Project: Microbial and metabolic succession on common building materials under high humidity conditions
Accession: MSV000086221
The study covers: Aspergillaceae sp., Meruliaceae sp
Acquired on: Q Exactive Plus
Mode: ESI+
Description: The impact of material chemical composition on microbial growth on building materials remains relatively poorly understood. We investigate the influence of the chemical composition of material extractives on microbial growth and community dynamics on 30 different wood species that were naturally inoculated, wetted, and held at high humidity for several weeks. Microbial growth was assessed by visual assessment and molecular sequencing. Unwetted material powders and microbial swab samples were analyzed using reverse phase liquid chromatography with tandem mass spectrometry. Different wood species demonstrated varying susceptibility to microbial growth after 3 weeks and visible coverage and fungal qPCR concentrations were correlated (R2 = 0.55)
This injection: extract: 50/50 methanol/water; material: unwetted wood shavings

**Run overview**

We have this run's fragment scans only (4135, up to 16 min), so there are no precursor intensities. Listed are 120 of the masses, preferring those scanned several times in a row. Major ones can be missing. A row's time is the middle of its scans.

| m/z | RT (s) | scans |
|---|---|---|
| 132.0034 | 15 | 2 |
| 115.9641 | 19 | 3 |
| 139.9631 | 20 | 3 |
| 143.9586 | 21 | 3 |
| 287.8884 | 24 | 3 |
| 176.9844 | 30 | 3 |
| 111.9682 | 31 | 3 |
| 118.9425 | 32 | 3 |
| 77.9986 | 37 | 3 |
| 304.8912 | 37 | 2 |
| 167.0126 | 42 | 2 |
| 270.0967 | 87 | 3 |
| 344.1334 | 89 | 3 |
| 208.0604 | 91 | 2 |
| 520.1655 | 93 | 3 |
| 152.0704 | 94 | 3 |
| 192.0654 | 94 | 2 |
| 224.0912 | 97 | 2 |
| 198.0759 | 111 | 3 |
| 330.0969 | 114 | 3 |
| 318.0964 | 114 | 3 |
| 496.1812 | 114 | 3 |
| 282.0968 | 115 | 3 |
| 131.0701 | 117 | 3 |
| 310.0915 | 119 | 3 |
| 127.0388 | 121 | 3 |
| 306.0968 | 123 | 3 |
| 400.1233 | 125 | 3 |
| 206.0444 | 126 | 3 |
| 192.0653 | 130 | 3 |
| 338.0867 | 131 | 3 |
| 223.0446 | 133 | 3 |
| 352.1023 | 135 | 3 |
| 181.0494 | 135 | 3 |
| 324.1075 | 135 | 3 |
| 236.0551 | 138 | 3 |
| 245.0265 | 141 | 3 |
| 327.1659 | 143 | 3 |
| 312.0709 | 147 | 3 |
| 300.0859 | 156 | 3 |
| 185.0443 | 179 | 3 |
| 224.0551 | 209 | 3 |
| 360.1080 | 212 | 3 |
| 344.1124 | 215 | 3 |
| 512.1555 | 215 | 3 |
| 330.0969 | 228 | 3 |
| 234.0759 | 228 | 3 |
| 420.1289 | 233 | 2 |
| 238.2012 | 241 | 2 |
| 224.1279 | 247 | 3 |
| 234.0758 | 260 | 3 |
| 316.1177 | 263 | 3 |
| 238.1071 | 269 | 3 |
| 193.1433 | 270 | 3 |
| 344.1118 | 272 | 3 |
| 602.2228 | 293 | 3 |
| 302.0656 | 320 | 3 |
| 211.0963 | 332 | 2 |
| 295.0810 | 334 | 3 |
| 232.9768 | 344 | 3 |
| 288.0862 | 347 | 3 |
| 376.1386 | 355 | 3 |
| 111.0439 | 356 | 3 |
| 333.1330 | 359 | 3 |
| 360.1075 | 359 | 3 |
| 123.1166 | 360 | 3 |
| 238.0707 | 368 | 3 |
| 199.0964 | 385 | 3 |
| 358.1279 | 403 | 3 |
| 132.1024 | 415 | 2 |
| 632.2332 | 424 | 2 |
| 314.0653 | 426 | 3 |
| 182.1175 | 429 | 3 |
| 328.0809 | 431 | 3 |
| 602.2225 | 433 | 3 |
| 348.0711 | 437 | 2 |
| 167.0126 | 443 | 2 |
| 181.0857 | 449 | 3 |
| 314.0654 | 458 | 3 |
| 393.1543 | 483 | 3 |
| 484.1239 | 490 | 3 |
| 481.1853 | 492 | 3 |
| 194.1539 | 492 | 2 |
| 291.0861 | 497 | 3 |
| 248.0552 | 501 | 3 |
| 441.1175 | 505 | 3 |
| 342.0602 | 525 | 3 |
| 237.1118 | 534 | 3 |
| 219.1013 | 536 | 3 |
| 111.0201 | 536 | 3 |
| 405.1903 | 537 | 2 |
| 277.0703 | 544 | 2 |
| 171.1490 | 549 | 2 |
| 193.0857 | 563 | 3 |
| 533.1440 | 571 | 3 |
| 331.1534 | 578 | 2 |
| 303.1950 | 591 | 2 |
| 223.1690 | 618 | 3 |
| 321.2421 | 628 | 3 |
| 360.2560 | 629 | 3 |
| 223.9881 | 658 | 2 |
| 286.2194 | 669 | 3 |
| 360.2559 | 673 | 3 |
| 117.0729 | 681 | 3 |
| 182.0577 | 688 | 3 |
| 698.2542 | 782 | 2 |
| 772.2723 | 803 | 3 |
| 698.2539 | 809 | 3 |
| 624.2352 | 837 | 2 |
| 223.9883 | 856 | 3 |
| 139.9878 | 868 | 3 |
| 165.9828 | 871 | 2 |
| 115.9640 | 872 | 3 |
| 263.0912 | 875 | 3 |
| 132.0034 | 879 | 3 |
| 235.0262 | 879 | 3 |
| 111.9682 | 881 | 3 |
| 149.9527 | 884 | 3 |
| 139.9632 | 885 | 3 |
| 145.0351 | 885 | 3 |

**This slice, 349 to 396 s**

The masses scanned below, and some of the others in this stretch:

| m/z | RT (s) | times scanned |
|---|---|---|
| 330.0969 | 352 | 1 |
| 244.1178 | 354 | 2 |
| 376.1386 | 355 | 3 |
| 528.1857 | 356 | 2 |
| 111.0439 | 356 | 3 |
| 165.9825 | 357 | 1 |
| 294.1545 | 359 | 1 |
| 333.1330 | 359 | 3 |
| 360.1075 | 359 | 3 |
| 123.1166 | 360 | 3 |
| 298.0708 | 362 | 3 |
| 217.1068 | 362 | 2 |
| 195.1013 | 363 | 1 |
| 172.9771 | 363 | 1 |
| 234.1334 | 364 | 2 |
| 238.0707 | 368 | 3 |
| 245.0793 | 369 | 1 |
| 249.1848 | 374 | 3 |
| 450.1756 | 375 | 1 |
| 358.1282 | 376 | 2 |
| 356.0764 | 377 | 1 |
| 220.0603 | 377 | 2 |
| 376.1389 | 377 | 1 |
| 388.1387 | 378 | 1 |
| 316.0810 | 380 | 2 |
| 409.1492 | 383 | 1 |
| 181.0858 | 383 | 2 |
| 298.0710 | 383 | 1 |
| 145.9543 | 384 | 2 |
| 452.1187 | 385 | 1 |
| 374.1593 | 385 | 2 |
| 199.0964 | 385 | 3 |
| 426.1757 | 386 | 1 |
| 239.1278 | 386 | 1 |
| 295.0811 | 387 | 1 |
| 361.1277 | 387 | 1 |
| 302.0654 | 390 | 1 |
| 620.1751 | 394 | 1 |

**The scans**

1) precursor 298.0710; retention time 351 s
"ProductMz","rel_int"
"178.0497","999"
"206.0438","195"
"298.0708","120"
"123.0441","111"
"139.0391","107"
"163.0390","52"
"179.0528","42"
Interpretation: Likely formula C16H11NO5 ([M+H]+, ion C16H12NO5+).
Possible structures for C16H11NO5 [M+H]+ (probability):
  O=C(c1ccc(O)c(O)c1)c1nccc2cc(O)c(O)cc12 43%
  N#CC(=Cc1ccc(O)c(O)c1)C(=O)c1ccc(O)c(O)c1 19%
  other 38%
Fragment ions:
  123.0441 = C7H7O2+
  139.0391 = C7H7O3+
  163.0390 = C9H7O3+
  178.0497 = C9H8NO3+
  206.0438 = C10H8NO4+ (C6H4O lost)
  298.0708 = C16H12NO5+ (precursor)

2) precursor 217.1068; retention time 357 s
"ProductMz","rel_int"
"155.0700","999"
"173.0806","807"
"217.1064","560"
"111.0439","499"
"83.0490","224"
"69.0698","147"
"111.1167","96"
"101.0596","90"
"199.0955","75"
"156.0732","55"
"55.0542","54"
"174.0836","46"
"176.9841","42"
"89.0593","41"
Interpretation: The ion is C10H17O5+.
Fragment ions:
  55.0542 = C4H7+
  69.0698 = C5H9+
  83.0490 = C5H7O+
  89.0593 = C4H9O2+
  101.0596 = C5H9O2+
  111.0439 = C6H7O2+
  111.1167 = C8H15+
  155.0700 = C8H11O3+ (C2H6O2 lost)
  173.0806 = C8H13O4+ (C2H4O lost)
  199.0955 = C10H15O4+ (H2O lost)
  217.1064 = C10H17O5+ (precursor)

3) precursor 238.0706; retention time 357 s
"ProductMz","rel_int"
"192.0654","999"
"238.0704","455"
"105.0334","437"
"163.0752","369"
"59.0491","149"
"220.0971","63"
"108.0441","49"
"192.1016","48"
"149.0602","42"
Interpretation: The ion is C11H12NO5+.
Fragment ions:
  59.0491 = C3H7O+
  105.0334 = C7H5O+
  108.0441 = C6H6NO+
  149.0602 = C9H9O2+ (C2H3NO3 lost)
  163.0752 = C10H11O2+ (CHNO3 lost)
  192.0654 = C10H10NO3+ (CH2O2 lost)
  238.0704 = C11H12NO5+ (precursor)

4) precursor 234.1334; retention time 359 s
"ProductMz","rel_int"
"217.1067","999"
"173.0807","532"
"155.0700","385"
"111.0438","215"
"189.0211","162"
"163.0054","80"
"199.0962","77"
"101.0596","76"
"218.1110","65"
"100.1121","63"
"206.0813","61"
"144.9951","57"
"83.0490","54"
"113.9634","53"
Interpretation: The ion is C10H20NO5+.
Fragment ions:
  83.0490 = C5H7O+
  101.0596 = C5H9O2+
  111.0438 = C6H7O2+
  155.0700 = C8H11O3+
  173.0807 = C8H13O4+ (C2H7NO lost)
  199.0962 = C10H15O4+ (H2O + NH3 lost)
  217.1067 = C10H17O5+ (NH3 lost)

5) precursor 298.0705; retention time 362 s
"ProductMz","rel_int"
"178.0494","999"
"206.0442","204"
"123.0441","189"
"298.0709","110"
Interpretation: Likely formula C16H11NO5 ([M+H]+, ion C16H12NO5+).
Possible structures for C16H11NO5 [M+H]+ (probability):
  O=C(c1ccc(O)c(O)c1)c1nccc2cc(O)c(O)cc12 43%
  N#CC(=Cc1ccc(O)c(O)c1)C(=O)c1ccc(O)c(O)c1 19%
  other 38%
Fragment ions:
  123.0441 = C7H7O2+
  178.0494 = C9H8NO3+
  206.0442 = C10H8NO4+ (C6H4O lost)
  298.0709 = C16H12NO5+ (precursor)

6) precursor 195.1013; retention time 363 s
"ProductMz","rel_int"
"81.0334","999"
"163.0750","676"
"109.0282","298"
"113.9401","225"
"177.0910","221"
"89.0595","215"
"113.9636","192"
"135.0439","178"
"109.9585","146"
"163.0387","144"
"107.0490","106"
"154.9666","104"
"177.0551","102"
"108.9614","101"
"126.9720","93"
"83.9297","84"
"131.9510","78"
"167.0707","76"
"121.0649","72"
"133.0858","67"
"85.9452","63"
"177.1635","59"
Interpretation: Likely formula C11H14O3 ([M+H]+, ion C11H15O3+).
Fragment ions:
  81.0334 = C5H5O+
  107.0490 = C7H7O+ (C4H8O2 lost)
  109.0282 = C6H5O2+ (C5H10O lost)
  121.0649 = C8H9O+ (C3H6O2 lost)
  135.0439 = C8H7O2+ (C3H8O lost)
  163.0750 = C10H11O2+ (CH4O lost)
  167.0707 = C9H11O3+ (C2H4 lost)
  177.0910 = C11H13O2+ (H2O lost)

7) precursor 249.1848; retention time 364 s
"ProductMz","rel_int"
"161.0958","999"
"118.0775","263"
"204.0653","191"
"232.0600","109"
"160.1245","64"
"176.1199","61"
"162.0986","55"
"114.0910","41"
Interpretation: Likely formula C16H24O2 ([M+H]+, ion C16H25O2+). Likely class: Organooxygen compounds.
Fragment ions:
  118.0775 = C9H10+•
  161.0958 = C11H13O+ (C5H12O lost)

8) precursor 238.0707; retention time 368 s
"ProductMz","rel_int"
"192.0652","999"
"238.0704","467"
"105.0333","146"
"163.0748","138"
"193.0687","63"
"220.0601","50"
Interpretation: Likely formula C11H11NO5 ([M+H]+, ion C11H12NO5+).
Fragment ions:
  105.0333 = C7H5O+
  163.0748 = C10H11O2+ (CHNO3 lost)
  192.0652 = C10H10NO3+ (CH2O2 lost)
  220.0601 = C11H10NO4+ (H2O lost)
  238.0704 = C11H12NO5+ (precursor)

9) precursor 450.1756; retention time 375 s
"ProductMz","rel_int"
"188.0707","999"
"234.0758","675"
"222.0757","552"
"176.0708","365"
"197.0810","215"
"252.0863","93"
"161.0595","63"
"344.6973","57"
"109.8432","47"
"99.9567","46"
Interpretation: Ion formula probably C22H28NO9+. Another ion of the same compound would help confirm this.
Fragment ions:
  161.0595 = C10H9O2+
  176.0708 = C10H10NO2+
  188.0707 = C11H10NO2+
  197.0810 = C10H13O4+
  222.0757 = C11H12NO4+
  234.0758 = C12H12NO4+
  252.0863 = C12H14NO5+

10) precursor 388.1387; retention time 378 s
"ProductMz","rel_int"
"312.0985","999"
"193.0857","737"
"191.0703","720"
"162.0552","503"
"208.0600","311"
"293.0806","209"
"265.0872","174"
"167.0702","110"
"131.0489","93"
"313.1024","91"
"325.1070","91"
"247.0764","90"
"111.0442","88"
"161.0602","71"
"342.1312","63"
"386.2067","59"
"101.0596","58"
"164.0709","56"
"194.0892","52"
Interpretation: Likely formula C20H21NO7 ([M+H]+, ion C20H22NO7+).
Fragment ions:
  101.0596 = C5H9O2+
  111.0442 = C6H7O2+
  131.0489 = C9H7O+
  161.0602 = C10H9O2+
  162.0552 = C9H8NO2+
  164.0709 = C9H10NO2+
  167.0702 = C9H11O3+
  191.0703 = C11H11O3+
  193.0857 = C11H13O3+
  208.0600 = C10H10NO4+
  293.0806 = C18H13O4+
  312.0985 = C18H16O5+•
  325.1070 = C19H17O5+ (CH5NO2 lost)

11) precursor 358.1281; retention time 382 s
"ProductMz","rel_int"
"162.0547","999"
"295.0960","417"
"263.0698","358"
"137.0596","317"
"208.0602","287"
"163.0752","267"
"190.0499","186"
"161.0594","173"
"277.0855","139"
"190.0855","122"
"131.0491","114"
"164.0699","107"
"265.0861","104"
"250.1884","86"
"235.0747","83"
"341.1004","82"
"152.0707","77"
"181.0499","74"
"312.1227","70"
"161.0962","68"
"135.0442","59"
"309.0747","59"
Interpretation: The ion is C19H20NO6+.
Fragment ions:
  131.0491 = C9H7O+
  135.0442 = C8H7O2+
  137.0596 = C8H9O2+
  152.0707 = C8H10NO2+
  161.0594 = C10H9O2+
  161.0962 = C11H13O+
  162.0547 = C9H8NO2+
  163.0752 = C10H11O2+
  164.0699 = C9H10NO2+
  181.0499 = C9H9O4+
  190.0499 = C10H8NO3+
  190.0855 = C11H12NO2+
  208.0602 = C10H10NO4+
  235.0747 = C16H11O2+
  263.0698 = C17H11O3+
  265.0861 = C17H13O3+ (C2H7NO3 lost)
  277.0855 = C18H13O3+
  295.0960 = C18H15O4+ (CH5NO2 lost)
  309.0747 = C18H13O5+
  312.1227 = C18H18NO4+ (CH2O2 lost)
  341.1004 = C19H17O6+ (NH3 lost)

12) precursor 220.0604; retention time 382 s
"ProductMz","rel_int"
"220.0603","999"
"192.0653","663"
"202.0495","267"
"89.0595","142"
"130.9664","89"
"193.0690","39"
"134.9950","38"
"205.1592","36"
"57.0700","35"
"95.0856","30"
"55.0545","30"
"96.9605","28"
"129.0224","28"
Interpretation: Likely formula C11H9NO4 ([M+H]+, ion C11H10NO4+). Likely class: Quinolines and derivatives.
Possible structures for C11H9NO4 [M+H]+ (probability):
  4-hydroxy-8-methoxyquinoline-2-carboxylic acid, COc1cccc2c(O)cc(C(=O)O)nc12 32%
  COc1cc(C(=O)O)nc2c(O)cccc12 6%
  6-Methoxykynurenic acid, COc1ccc2[nH]c(C(=O)O)cc(=O)c2c1 6%
  7-Methoxy-4-oxo-1,4-dihydroquinoline-2-carboxylic acid, COc1ccc2c(=O)cc(C(=O)O)[nH]c2c1 3%
  other 53%
Fragment ions:
  192.0653 = C10H10NO3+ (CO lost)
  202.0495 = C11H8NO3+ (H2O lost)
  220.0603 = C11H10NO4+ (precursor)

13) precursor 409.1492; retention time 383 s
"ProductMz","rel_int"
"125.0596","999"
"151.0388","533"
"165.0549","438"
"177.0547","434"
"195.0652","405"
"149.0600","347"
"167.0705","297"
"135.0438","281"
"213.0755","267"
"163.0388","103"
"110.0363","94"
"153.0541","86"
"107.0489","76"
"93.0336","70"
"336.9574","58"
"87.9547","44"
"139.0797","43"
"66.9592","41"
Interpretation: Likely formula C20H24O9 ([M+H]+, ion C20H25O9+).
Possible structures for C20H24O9 [M+H]+ (probability):
  COc1cc(C(=O)C(CO)Oc2ccc(C(O)C(O)CO)cc2OC)ccc1O (in silico) 8%
  COc1cc(C(O)C(CO)Oc2c(OC)cc(C(=O)CO)cc2OC)ccc1O 3%
  other 89%
Fragment ions:
  93.0336 = C6H5O+
  107.0489 = C7H7O+
  125.0596 = C7H9O2+
  135.0438 = C8H7O2+
  149.0600 = C9H9O2+
  151.0388 = C8H7O3+
  153.0541 = C8H9O3+
  163.0388 = C9H7O3+
  165.0549 = C9H9O3+
  167.0705 = C9H11O3+
  177.0547 = C10H9O3+
  195.0652 = C10H11O4+
  213.0755 = C10H13O5+

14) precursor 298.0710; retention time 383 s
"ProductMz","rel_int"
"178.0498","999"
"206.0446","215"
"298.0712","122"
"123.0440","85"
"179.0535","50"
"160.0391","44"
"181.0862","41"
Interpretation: Likely formula C16H11NO5 ([M+H]+, ion C16H12NO5+).
Possible structures for C16H11NO5 [M+H]+ (probability):
  O=C(c1ccc(O)c(O)c1)c1nccc2cc(O)c(O)cc12 43%
  N#CC(=Cc1ccc(O)c(O)c1)C(=O)c1ccc(O)c(O)c1 19%
  other 38%
Fragment ions:
  123.0440 = C7H7O2+
  160.0391 = C9H6NO2+
  178.0498 = C9H8NO3+
  206.0446 = C10H8NO4+ (C6H4O lost)
  298.0712 = C16H12NO5+ (precursor)

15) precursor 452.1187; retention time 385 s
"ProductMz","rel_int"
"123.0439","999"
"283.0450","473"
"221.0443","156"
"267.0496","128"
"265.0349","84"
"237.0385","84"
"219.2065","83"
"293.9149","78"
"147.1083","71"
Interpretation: Formula only (level 4): C20H18O11, [M+NH4]+.
Fragment ions:
  123.0439 = C7H7O2+
  221.0443 = C11H9O5+
  237.0385 = C11H9O6+
  265.0349 = C12H9O7+
  267.0496 = C12H11O7+
  283.0450 = C12H11O8+

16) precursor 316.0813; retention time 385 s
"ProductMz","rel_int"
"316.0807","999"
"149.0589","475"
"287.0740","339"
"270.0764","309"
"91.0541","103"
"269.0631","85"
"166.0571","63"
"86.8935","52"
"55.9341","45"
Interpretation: Ion formula probably C16H14NO6+.
Fragment ions:
  91.0541 = C7H7+
  149.0589 = C9H9O2+
  270.0764 = C15H12NO4+ (CH2O2 lost)
  316.0807 = C16H14NO6+ (precursor)

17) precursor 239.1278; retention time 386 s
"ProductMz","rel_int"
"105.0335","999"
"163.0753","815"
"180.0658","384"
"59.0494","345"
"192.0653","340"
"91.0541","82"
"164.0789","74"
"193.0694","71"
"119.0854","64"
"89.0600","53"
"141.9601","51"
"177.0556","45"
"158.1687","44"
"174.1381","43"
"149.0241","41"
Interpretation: Ion formula probably C13H19O4+. Another ion of the same compound would help confirm this.
Fragment ions:
  59.0494 = C3H7O+
  89.0600 = C4H9O2+
  91.0541 = C7H7+
  105.0335 = C7H5O+
  119.0854 = C9H11+
  163.0753 = C10H11O2+ (C3H8O2 lost)

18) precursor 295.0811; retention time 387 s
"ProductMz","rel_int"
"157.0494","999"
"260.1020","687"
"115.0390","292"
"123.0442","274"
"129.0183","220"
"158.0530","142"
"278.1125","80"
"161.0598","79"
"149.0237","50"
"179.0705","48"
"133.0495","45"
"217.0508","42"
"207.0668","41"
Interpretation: Likely formula C14H14O7 ([M+H]+, ion C14H15O7+).
Fragment ions:
  115.0390 = C5H7O3+
  123.0442 = C7H7O2+
  129.0183 = C5H5O4+
  133.0495 = C5H9O4+
  149.0237 = C8H5O3+
  157.0494 = C7H9O4+
  161.0598 = C10H9O2+
  179.0705 = C10H11O3+

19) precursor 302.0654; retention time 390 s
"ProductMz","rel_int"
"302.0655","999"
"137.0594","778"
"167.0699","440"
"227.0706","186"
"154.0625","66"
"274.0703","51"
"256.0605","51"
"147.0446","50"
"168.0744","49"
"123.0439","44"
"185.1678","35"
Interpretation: Ion formula probably C15H12NO6+.

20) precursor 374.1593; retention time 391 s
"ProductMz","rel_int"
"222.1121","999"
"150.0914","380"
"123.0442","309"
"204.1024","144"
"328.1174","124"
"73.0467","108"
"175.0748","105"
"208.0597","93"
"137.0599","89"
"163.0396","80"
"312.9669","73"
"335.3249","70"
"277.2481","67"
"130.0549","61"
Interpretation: Ion formula probably C20H24NO6+.
Fragment ions:
  123.0442 = C7H7O2+
  137.0599 = C8H9O2+
  150.0914 = C9H12NO+
  163.0396 = C9H7O3+
  175.0748 = C11H11O2+
  204.1024 = C12H14NO2+
  208.0597 = C10H10NO4+
  222.1121 = C12H16NO3+
  328.1174 = C18H18NO5+ (C2H6O lost)

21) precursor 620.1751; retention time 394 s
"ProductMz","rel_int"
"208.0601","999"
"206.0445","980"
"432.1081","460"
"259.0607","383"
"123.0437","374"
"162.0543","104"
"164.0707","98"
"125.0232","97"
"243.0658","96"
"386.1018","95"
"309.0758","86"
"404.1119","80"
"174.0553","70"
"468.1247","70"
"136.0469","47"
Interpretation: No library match. Ranked ion formulas (unconfirmed): C32H30NO12+, score 0.44. Low-mass fragments fit 125.0232 C6H5O3+.

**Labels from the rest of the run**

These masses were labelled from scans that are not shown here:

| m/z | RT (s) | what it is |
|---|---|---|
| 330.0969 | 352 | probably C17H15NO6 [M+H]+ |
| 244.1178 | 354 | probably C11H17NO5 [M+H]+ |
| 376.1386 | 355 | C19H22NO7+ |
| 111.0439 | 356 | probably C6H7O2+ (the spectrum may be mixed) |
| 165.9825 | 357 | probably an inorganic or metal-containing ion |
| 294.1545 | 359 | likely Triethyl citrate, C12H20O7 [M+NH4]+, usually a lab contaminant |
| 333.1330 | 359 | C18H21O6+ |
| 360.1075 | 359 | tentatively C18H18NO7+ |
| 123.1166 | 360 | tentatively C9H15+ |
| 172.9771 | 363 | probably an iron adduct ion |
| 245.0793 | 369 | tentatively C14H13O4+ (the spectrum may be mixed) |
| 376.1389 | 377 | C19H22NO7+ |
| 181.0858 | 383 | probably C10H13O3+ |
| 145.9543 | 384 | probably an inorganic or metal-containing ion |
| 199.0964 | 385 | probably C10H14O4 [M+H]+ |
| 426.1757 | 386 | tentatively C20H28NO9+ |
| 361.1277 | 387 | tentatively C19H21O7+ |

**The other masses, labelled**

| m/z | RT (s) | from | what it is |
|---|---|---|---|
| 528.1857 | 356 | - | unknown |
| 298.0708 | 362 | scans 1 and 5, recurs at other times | probably C16H11NO5 [M+H]+ (perhaps background, or a peak's tail) |
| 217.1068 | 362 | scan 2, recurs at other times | C10H17O5+ (perhaps background, or a peak's tail) |
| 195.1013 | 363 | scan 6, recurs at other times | probably C11H14O3 [M+H]+ (perhaps background, or a peak's tail) |
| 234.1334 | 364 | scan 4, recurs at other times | C10H20NO5+ (perhaps background, or a peak's tail) |
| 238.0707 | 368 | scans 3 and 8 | probably C11H11NO5 [M+H]+ |
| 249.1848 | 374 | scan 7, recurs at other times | probably C16H24O2 [M+H]+ (perhaps background, or a peak's tail) |
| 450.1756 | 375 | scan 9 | tentatively C22H28NO9+ |
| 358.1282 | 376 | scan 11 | C19H20NO6+ |
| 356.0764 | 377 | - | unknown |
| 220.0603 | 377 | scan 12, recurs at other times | probably C11H9NO4 [M+H]+ (perhaps background, or a peak's tail) |
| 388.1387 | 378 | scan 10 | probably C20H21NO7 [M+H]+ |
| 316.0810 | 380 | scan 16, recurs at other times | tentatively C16H14NO6+ (perhaps background, or a peak's tail) |
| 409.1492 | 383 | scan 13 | probably C20H24O9 [M+H]+ |
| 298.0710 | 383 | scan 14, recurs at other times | probably C16H11NO5 [M+H]+ (perhaps background, or a peak's tail) |
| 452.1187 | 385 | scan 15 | probably C20H18O11 [M+NH4]+ |
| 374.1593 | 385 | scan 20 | tentatively C20H24NO6+ |
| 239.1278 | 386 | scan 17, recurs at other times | tentatively C13H19O4+ (perhaps background, or a peak's tail) |
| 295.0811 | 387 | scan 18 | probably C14H14O7 [M+H]+ |
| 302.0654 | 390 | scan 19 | tentatively C15H12NO6+ |
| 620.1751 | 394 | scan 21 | unknown |